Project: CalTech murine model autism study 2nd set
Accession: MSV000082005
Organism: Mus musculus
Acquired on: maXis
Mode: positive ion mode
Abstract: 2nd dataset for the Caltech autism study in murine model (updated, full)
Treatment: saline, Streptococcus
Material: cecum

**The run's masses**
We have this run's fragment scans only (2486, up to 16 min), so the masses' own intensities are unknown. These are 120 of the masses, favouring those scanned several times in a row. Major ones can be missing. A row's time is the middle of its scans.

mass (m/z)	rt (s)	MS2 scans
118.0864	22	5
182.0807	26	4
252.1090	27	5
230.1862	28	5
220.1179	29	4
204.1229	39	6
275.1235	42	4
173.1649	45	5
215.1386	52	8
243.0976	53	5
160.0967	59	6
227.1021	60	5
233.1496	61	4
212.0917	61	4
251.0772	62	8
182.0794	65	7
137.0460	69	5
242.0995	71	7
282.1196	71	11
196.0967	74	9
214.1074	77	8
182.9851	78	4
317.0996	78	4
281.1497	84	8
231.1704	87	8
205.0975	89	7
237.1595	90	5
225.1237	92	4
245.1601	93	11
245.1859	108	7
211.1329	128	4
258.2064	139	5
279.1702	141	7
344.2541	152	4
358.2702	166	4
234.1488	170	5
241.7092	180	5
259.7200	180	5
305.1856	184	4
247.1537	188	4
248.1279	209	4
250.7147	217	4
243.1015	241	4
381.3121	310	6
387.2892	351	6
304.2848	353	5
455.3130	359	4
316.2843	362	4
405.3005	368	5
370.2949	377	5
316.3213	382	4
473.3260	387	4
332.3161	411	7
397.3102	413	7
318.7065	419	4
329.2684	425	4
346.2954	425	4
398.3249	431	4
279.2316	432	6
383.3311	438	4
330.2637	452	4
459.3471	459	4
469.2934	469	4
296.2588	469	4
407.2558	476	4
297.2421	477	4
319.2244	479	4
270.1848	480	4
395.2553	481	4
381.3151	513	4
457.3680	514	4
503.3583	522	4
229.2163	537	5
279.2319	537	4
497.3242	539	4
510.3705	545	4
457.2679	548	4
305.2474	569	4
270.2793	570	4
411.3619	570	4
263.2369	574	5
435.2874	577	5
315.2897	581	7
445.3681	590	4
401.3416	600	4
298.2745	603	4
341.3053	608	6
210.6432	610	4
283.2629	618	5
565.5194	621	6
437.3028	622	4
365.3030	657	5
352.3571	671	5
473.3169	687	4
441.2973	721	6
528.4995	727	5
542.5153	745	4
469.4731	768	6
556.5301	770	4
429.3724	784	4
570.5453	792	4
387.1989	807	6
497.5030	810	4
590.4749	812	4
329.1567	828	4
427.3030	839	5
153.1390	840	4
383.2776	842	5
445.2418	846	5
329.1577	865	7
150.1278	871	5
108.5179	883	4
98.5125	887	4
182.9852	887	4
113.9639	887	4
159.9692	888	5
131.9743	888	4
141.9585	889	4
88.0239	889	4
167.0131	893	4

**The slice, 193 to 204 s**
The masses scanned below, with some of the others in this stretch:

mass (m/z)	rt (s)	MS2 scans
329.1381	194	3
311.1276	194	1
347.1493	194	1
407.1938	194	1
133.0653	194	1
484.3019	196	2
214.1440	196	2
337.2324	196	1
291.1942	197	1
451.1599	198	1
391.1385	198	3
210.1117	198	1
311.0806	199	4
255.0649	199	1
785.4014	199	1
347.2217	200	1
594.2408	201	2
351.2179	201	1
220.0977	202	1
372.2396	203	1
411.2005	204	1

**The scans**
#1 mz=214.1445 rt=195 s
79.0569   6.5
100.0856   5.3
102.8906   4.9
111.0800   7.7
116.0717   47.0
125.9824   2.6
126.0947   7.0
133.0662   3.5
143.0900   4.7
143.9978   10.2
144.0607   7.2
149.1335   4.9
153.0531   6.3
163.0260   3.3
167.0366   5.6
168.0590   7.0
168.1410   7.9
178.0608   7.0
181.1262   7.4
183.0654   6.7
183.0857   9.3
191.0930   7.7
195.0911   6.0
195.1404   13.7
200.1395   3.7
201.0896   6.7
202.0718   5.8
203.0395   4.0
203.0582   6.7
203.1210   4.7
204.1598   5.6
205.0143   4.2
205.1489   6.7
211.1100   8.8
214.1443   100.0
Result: Best ion formula, uncertain: C11H20NO3+.

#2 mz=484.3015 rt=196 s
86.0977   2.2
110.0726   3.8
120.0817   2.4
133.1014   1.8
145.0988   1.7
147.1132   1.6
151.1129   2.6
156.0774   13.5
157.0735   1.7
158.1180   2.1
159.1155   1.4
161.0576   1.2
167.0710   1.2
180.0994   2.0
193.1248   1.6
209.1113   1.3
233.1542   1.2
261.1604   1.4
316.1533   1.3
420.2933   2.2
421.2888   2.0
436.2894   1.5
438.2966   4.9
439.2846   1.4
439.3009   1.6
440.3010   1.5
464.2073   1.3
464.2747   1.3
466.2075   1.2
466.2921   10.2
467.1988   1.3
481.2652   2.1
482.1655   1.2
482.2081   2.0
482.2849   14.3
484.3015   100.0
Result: Precursor loses H2O to 466.2921, CH2O2 to 438.2966. Formula candidates: C24H42N3O7+, score 0.68. If right, neutral C24H41N3O7, [M+H]+. If C24H42N3O7+: peaks explained: 466.2921 C24H40N3O6+, 438.2966 C23H40N3O5+, 261.1604 C15H21N2O2+, 233.1542 C15H21O2+, 167.0710 C9H11O3+, 158.1180 C8H16NO2+, 156.0774 C6H10N3O2+, 151.1129 C10H15O+, 147.1132 C6H15N2O2+, 133.1014 C10H13+, 120.0817 C8H10N+, 86.0977 C5H12N+.

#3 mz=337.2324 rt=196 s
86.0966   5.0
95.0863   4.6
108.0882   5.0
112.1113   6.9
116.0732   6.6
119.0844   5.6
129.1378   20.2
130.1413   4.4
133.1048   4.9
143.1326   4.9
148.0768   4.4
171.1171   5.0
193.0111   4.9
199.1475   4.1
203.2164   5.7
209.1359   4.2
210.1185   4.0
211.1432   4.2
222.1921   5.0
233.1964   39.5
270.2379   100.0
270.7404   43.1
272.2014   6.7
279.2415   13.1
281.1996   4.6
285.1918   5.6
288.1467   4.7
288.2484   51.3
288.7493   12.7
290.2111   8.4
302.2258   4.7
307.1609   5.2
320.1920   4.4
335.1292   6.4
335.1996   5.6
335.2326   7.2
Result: By mass alone: 129.1378 C7H17N2+, 112.1113 C7H14N+, 86.0966 C5H12N+.

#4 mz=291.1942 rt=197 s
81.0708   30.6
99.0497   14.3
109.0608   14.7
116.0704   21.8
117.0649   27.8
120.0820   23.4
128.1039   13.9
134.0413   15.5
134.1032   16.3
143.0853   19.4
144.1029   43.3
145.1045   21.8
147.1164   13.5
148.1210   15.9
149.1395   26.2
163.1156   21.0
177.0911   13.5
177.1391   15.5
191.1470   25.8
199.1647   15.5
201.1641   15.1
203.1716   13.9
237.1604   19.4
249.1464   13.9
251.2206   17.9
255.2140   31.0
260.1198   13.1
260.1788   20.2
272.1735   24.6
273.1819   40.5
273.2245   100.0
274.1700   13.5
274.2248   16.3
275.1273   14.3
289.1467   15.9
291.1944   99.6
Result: Precursor loses C3H6 to 249.1464. By mass alone: 149.1395 C5H17N4O+, 144.1029 C7H14NO2+, 143.0853 C11H11+, 81.0708 C6H9+.

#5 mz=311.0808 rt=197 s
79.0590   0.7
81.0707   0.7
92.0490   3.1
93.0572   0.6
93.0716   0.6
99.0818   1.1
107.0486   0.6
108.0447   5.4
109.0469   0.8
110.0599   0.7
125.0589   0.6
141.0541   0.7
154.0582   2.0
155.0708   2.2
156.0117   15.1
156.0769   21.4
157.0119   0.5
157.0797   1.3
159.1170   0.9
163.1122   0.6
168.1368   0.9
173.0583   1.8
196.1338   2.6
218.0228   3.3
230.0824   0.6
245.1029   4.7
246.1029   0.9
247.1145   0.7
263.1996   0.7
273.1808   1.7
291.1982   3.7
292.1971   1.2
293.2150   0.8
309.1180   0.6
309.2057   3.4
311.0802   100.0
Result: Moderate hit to Sulfadimethoxine, COc1cc(NS(=O)(=O)c2ccc(N)cc2)nc(OC)n1; C12H14N4O4S as [M+H]+. The formula is firmer than the structure. Alternative with the same formula: Sulfadoxine (COc1ncnc(NS(=O)(=O)c2ccc(N)cc2)c1OC).
Annotated peaks:
- 311.0802 = C12H15N4O4S+ (precursor)
- 245.1029 = C12H13N4O2+ loss of H2O2S
- 218.0228 = C6H8N3O4S+ loss of C6H7N
- 156.0769 = C6H10N3O2+ loss of C6H5NO2S
- 156.0117 = C6H6NO2S+ loss of C6H9N3O2
- 155.0708 = C8H11O3+ loss of C4H4N4OS
- 110.0599 = C6H8NO+
- 108.0447 = C6H6NO+
- 92.0490 = C6H6N+

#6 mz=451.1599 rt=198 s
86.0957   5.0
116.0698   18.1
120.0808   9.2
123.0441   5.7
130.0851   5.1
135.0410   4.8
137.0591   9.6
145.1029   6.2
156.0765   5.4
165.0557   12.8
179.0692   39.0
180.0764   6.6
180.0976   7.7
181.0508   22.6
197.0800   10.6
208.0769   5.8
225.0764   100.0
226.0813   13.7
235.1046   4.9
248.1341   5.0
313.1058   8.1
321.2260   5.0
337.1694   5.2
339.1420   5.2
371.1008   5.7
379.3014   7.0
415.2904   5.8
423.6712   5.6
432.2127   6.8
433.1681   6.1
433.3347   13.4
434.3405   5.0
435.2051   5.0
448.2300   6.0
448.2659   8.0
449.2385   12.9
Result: Best ion formula, uncertain: C22H27O10+.
Annotated peaks:
- 371.1008 = C16H19O10+ loss of C6H8
- 339.1420 = C17H23O7+ loss of C5H4O3
- 313.1058 = C18H17O5+ loss of C4H10O5
- 225.0764 = C11H13O5+
- 197.0800 = C10H13O4+
- 181.0508 = C9H9O4+
- 179.0692 = C10H11O3+
- 165.0557 = C9H9O3+
- 137.0591 = C8H9O2+
- 123.0441 = C7H7O2+

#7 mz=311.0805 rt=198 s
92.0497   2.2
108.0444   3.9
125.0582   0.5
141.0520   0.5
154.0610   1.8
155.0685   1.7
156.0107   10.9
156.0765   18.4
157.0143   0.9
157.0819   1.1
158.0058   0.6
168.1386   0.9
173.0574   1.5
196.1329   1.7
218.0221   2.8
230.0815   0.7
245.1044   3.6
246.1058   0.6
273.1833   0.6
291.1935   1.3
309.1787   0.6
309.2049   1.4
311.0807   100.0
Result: Sulfadimethoxine, COc1cc(NS(=O)(=O)c2ccc(N)cc2)nc(OC)n1 or a close isomer (C12H14N4O4S, [M+H]+).
Annotated peaks:
- 311.0807 = C12H15N4O4S+ (precursor)
- 245.1044 = C12H13N4O2+ loss of H2O2S
- 218.0221 = C6H8N3O4S+ loss of C6H7N
- 173.0574 = C6H9N2O4+ loss of C6H6N2S
- 156.0765 = C6H10N3O2+ loss of C6H5NO2S
- 156.0107 = C6H6NO2S+ loss of C6H9N3O2
- 154.0610 = C6H8N3O2+ loss of C6H7NO2S
- 108.0444 = C6H6NO+
- 92.0497 = C6H6N+
Possible structures for C12H14N4O4S [M+H]+ (probability):
- 0.39 Sulfadimethoxine, COc1cc(NS(=O)(=O)c2ccc(N)cc2)nc(OC)n1
- 0.09 sulphamoprine, COc1cc(OC)nc(NS(=O)(=O)c2ccc(N)cc2)n1
- 0.05 Sulfadoxine, COc1ncnc(NS(=O)(=O)c2ccc(N)cc2)c1OC
- 0.47 something else

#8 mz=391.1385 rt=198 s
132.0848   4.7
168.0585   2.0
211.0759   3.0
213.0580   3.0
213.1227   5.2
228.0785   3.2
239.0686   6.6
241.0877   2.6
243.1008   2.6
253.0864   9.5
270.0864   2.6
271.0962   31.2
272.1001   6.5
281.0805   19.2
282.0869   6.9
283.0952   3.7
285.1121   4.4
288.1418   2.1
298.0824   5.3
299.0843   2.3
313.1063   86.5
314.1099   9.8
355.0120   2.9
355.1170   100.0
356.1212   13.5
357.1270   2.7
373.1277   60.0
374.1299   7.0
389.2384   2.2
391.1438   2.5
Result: Likely formula C20H22O8 ([M+H]+, ion C20H23O8+).
Annotated peaks:
- 391.1438 = C20H23O8+ (precursor)
- 373.1277 = C20H21O7+ loss of H2O
- 355.1170 = C20H19O6+ loss of 2 H2O
- 313.1063 = C18H17O5+ loss of C2H6O3
- 285.1121 = C17H17O4+ loss of C3H6O4
- 281.0805 = C17H13O4+
- 271.0962 = C16H15O4+ loss of C4H8O4
- 253.0864 = C16H13O3+ loss of C4H10O5
Possible structures for C20H22O8 [M+H]+ (probability):
- 0.30 COc1cc(CCC(=O)O)cc(-c2cc(CCC(=O)O)cc(OC)c2O)c1O
- 0.04 COc1ccc(-c2c(CCC(=O)O)cc(OC)c(OC)c2OC)c(C(=O)O)c1
- 0.66 something else

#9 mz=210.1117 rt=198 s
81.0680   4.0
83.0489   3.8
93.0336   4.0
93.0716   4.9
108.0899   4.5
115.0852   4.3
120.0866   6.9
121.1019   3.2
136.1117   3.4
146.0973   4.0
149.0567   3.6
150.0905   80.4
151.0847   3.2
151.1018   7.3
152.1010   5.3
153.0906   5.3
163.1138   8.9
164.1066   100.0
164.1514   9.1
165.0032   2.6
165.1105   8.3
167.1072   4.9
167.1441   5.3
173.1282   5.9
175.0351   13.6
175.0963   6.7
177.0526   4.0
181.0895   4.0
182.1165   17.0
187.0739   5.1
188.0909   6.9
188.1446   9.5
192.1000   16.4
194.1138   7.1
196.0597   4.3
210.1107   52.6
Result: Precursor loses CO to 182.1165, CH2O2 to 164.1066, C2H4O2 to 150.0905. Formula candidates: C11H16NO3+, score 0.88. If right, neutral C11H15NO3, [M+H]+. If C11H16NO3+: assigned product ions: 182.1165 C10H16NO2+, 167.1072 C10H15O2+, 164.1066 C10H14NO+, 153.0906 C9H13O2+, 150.0905 C9H12NO+, 146.0973 C10H12N+, 93.0336 C6H5O+.

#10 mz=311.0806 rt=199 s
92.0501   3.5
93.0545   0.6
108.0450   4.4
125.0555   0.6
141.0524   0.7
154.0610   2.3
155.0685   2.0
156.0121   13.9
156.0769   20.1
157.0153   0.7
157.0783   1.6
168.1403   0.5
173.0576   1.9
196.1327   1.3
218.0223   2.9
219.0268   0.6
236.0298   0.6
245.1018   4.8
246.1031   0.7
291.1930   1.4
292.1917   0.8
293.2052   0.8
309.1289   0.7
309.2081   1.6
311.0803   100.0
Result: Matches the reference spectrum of Sulfadimethoxine. Formula C12H14N4O4S, ion [M+H]+, structure COc1cc(NS(=O)(=O)c2ccc(N)cc2)nc(OC)n1. Alternative with the same formula: Sulfadoxine (COc1ncnc(NS(=O)(=O)c2ccc(N)cc2)c1OC).
Annotated peaks:
- 311.0803 = C12H15N4O4S+ (precursor)
- 245.1018 = C12H13N4O2+ loss of H2O2S
- 218.0223 = C6H8N3O4S+ loss of C6H7N
- 156.0769 = C6H10N3O2+ loss of C6H5NO2S
- 156.0121 = C6H6NO2S+ loss of C6H9N3O2
- 155.0685 = C6H9N3O2+•
- 154.0610 = C6H8N3O2+ loss of C6H7NO2S
- 108.0450 = C6H6NO+
- 92.0501 = C6H6N+

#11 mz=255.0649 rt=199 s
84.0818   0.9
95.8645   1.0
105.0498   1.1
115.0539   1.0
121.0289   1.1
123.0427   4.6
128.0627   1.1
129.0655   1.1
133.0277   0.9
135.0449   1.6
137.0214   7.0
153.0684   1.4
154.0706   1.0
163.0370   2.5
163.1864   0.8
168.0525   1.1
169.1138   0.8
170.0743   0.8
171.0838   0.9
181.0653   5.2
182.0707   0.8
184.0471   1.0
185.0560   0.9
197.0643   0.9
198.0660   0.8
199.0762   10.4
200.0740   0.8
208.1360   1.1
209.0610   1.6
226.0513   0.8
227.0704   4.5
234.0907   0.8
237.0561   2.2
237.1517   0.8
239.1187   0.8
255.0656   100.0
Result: The ion is C15H11O4+.
Annotated peaks:
- 255.0656 = C15H11O4+ (precursor)
- 237.0561 = C15H9O3+ loss of H2O
- 227.0704 = C14H11O3+ loss of CO
- 209.0610 = C14H9O2+ loss of CH2O2
- 199.0762 = C13H11O2+ loss of C2O2
- 181.0653 = C13H9O+ loss of C2H2O3
- 135.0449 = C8H7O2+ loss of C7H4O2
- 133.0277 = C8H5O2+ loss of C7H6O2
- 128.0627 = C10H8+•
- 121.0289 = C7H5O2+ loss of C8H6O2
- 115.0539 = C9H7+ loss of C6H4O4
Possible structures for C15H10O4 [M+H]+ (probability):
- 0.25 Hispidol, O=C1C(=Cc2ccc(O)cc2)Oc2cc(O)ccc21
- 0.03 8,4'-Dihydroxyisoflavone, O=c1c(-c2ccc(O)cc2)coc2c(O)cccc12
- 0.72 something else

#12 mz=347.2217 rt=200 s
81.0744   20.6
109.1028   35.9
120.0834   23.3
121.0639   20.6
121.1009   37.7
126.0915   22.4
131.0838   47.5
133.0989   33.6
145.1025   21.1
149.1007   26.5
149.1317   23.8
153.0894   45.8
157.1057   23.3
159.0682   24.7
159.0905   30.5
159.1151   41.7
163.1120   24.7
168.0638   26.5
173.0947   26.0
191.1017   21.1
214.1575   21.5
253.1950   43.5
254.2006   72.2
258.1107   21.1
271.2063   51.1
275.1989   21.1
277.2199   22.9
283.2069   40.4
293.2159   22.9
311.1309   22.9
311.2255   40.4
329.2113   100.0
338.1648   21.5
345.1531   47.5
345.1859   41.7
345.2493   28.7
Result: Precursor loses H2O to 329.2113, CH2O2 + H2O to 283.2069. By mass alone: 145.1025 C11H13+.

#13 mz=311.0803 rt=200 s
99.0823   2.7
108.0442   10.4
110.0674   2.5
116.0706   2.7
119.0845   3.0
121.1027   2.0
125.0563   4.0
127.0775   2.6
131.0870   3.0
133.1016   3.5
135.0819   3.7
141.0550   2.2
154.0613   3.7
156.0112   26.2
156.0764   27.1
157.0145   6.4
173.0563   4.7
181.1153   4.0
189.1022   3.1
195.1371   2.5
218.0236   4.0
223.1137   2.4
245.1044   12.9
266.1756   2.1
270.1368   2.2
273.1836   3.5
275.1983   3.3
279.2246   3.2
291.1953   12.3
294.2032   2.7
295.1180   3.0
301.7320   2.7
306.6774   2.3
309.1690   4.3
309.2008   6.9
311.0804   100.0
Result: [M+H]+ of C12H14N4O4S; best candidate, uncertain: Sulfadimethoxine, COc1cc(NS(=O)(=O)c2ccc(N)cc2)nc(OC)n1. Likely class: Benzene and substituted derivatives.
Annotated peaks:
- 311.0804 = C12H15N4O4S+ (precursor)
- 245.1044 = C12H13N4O2+ loss of H2O2S
- 218.0236 = C6H8N3O4S+ loss of C6H7N
- 189.1022 = C11H13N2O+ loss of CH2N2O3S
- 173.0563 = C6H9N2O4+ loss of C6H6N2S
- 156.0764 = C6H10N3O2+ loss of C6H5NO2S
- 156.0112 = C6H6NO2S+ loss of C6H9N3O2
- 154.0613 = C6H8N3O2+ loss of C6H7NO2S
- 141.0550 = C7H9O3+ loss of C5H6N4OS
- 135.0819 = C9H11O+ loss of C3H4N4O3S
- 133.1016 = C10H13+ loss of C2H2N4O4S
- 131.0870 = C10H11+ loss of C2H4N4O4S
- 125.0563 = C2H9N2O4+ loss of C10H6N2S
- 119.0845 = C9H11+ loss of C3H4N4O4S
- 116.0706 = C5H10NO2+ loss of C7H5N3O2S
- 108.0442 = C6H6NO+
Possible structures for C12H14N4O4S [M+H]+ (probability):
- 0.57 Sulfadimethoxine, COc1cc(NS(=O)(=O)c2ccc(N)cc2)nc(OC)n1
- 0.14 Sulfadoxine, COc1ncnc(NS(=O)(=O)c2ccc(N)cc2)c1OC
- 0.10 sulphamoprine, COc1cc(OC)nc(NS(=O)(=O)c2ccc(N)cc2)n1
- 0.19 something else

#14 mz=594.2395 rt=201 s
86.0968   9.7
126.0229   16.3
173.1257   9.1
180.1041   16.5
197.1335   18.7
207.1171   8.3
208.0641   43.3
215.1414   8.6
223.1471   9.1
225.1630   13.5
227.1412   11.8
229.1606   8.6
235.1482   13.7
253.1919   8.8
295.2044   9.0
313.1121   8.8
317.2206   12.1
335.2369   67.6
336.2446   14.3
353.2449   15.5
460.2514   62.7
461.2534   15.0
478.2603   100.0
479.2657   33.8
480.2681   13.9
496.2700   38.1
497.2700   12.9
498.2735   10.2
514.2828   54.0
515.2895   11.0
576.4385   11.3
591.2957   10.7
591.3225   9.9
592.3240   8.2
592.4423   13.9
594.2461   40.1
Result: Likely formula C26H43NO10S2 ([M+H]+, ion C26H44NO10S2+).
Annotated peaks:
- 594.2461 = C26H44NO10S2+ (precursor)
- 515.2895 = C26H43O10+ loss of HNS2
- 514.2828 = C26H44NO7S+ loss of SO3
- 460.2514 = C22H38NO9+ loss of C4H6OS2
- 336.2446 = C24H32O+•
- 335.2369 = C24H31O+
- 295.2044 = C21H27O+
- 235.1482 = C18H19+
- 229.1606 = C16H21O+
- 225.1630 = C17H21+
- 223.1471 = C17H19+
- 208.0641 = C7H14NO4S+
- 207.1171 = C16H15+
- 197.1335 = C15H17+
- 126.0229 = C2H8NO3S+
- 86.0968 = C5H12N+
Possible structures for C26H43NO10S2 [M+H]+ (probability):
- 0.04 CC(CCC(=O)NCCS(=O)(=O)O)C1CCC2C3C(=O)CC4CC(OS(=O)(=O)O)CCC4(C)C3CC(O)C12C (in silico)
- 0.03 CC(CCC(=O)NCCS(=O)(=O)O)C1CCC2C3C(OS(=O)(=O)O)CC4CC(=O)CCC4(C)C3CC(O)C12C (in silico)
- 0.03 CC(CCC(=O)NCCS(=O)(=O)O)C1CCC2C3C(O)CC4CC(=O)CCC4(C)C3CC(OS(=O)(=O)O)C12C (in silico)
- 0.90 something else

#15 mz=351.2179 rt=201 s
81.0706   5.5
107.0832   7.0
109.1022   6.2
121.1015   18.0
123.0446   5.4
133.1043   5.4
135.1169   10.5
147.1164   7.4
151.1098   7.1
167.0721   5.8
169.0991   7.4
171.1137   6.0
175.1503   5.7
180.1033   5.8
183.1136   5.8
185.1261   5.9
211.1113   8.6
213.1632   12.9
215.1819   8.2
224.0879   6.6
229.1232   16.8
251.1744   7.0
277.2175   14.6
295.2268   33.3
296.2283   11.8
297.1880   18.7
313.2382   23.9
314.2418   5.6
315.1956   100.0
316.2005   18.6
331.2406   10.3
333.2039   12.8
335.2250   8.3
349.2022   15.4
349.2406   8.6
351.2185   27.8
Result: Likely formula C20H30O5 ([M+H]+, ion C20H31O5+).
Annotated peaks:
- 351.2185 = C20H31O5+ (precursor)
- 315.1956 = C20H27O3+ loss of 2 H2O
- 295.2268 = C18H31O3+ loss of C2O2
- 277.2175 = C18H29O2+ loss of C2H2O3
- 213.1632 = C16H21+ loss of C4H10O5
- 147.1164 = C11H15+
- 135.1169 = C10H15+
- 123.0446 = C7H7O2+
- 121.1015 = C9H13+
- 109.1022 = C8H13+
- 81.0706 = C6H9+

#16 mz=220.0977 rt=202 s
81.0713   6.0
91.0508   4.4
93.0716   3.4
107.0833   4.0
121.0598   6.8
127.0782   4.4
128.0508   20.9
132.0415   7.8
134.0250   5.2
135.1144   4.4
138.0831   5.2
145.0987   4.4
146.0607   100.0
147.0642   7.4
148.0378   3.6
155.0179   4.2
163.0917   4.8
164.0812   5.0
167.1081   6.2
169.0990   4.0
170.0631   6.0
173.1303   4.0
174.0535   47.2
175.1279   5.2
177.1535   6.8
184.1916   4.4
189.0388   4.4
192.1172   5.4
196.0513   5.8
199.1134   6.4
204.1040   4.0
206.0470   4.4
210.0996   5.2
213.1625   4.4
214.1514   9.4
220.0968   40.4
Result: The ion is C12H14NO3+.
Annotated peaks:
- 220.0968 = C12H14NO3+ (precursor)
- 146.0607 = C9H8NO+ loss of C3H6O2
- 134.0250 = C7H4NO2+ loss of C5H10O
- 128.0508 = C9H6N+ loss of C3H8O3
- 81.0713 = C6H9+ loss of C6H5NO3

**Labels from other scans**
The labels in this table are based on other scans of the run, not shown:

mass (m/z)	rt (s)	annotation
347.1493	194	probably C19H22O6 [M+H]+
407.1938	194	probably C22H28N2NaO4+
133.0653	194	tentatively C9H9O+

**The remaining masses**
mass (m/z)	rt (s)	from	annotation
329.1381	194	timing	probably [M+H-H2O]+ of the molecule that gives 347.1493 (C19H22O6)
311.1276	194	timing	probably [M+H-2H2O]+ of the molecule that gives 347.1493 (C19H22O6)
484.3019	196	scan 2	no label
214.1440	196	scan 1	tentatively C11H20NO3+
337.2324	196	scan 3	no label
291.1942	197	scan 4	no label
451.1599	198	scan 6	tentatively C22H27O10+
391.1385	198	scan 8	probably C20H22O8 [M+H]+
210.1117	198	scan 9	no label
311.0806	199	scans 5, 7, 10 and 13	Sulfadimethoxine or an isomer, C12H14N4O4S [M+H]+, often an added standard
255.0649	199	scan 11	C15H11O4+
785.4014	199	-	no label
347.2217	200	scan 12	no label
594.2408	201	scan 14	probably C26H43NO10S2 [M+H]+
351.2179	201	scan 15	probably C20H30O5 [M+H]+
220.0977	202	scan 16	C12H14NO3+
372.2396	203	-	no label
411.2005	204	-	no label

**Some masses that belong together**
- At 194 s, 3 masses probably come from one molecule, C19H22O6: 347.1493 [M+H]+, 329.1381 [M+H-H2O]+ and 311.1276 [M+H-2H2O]+.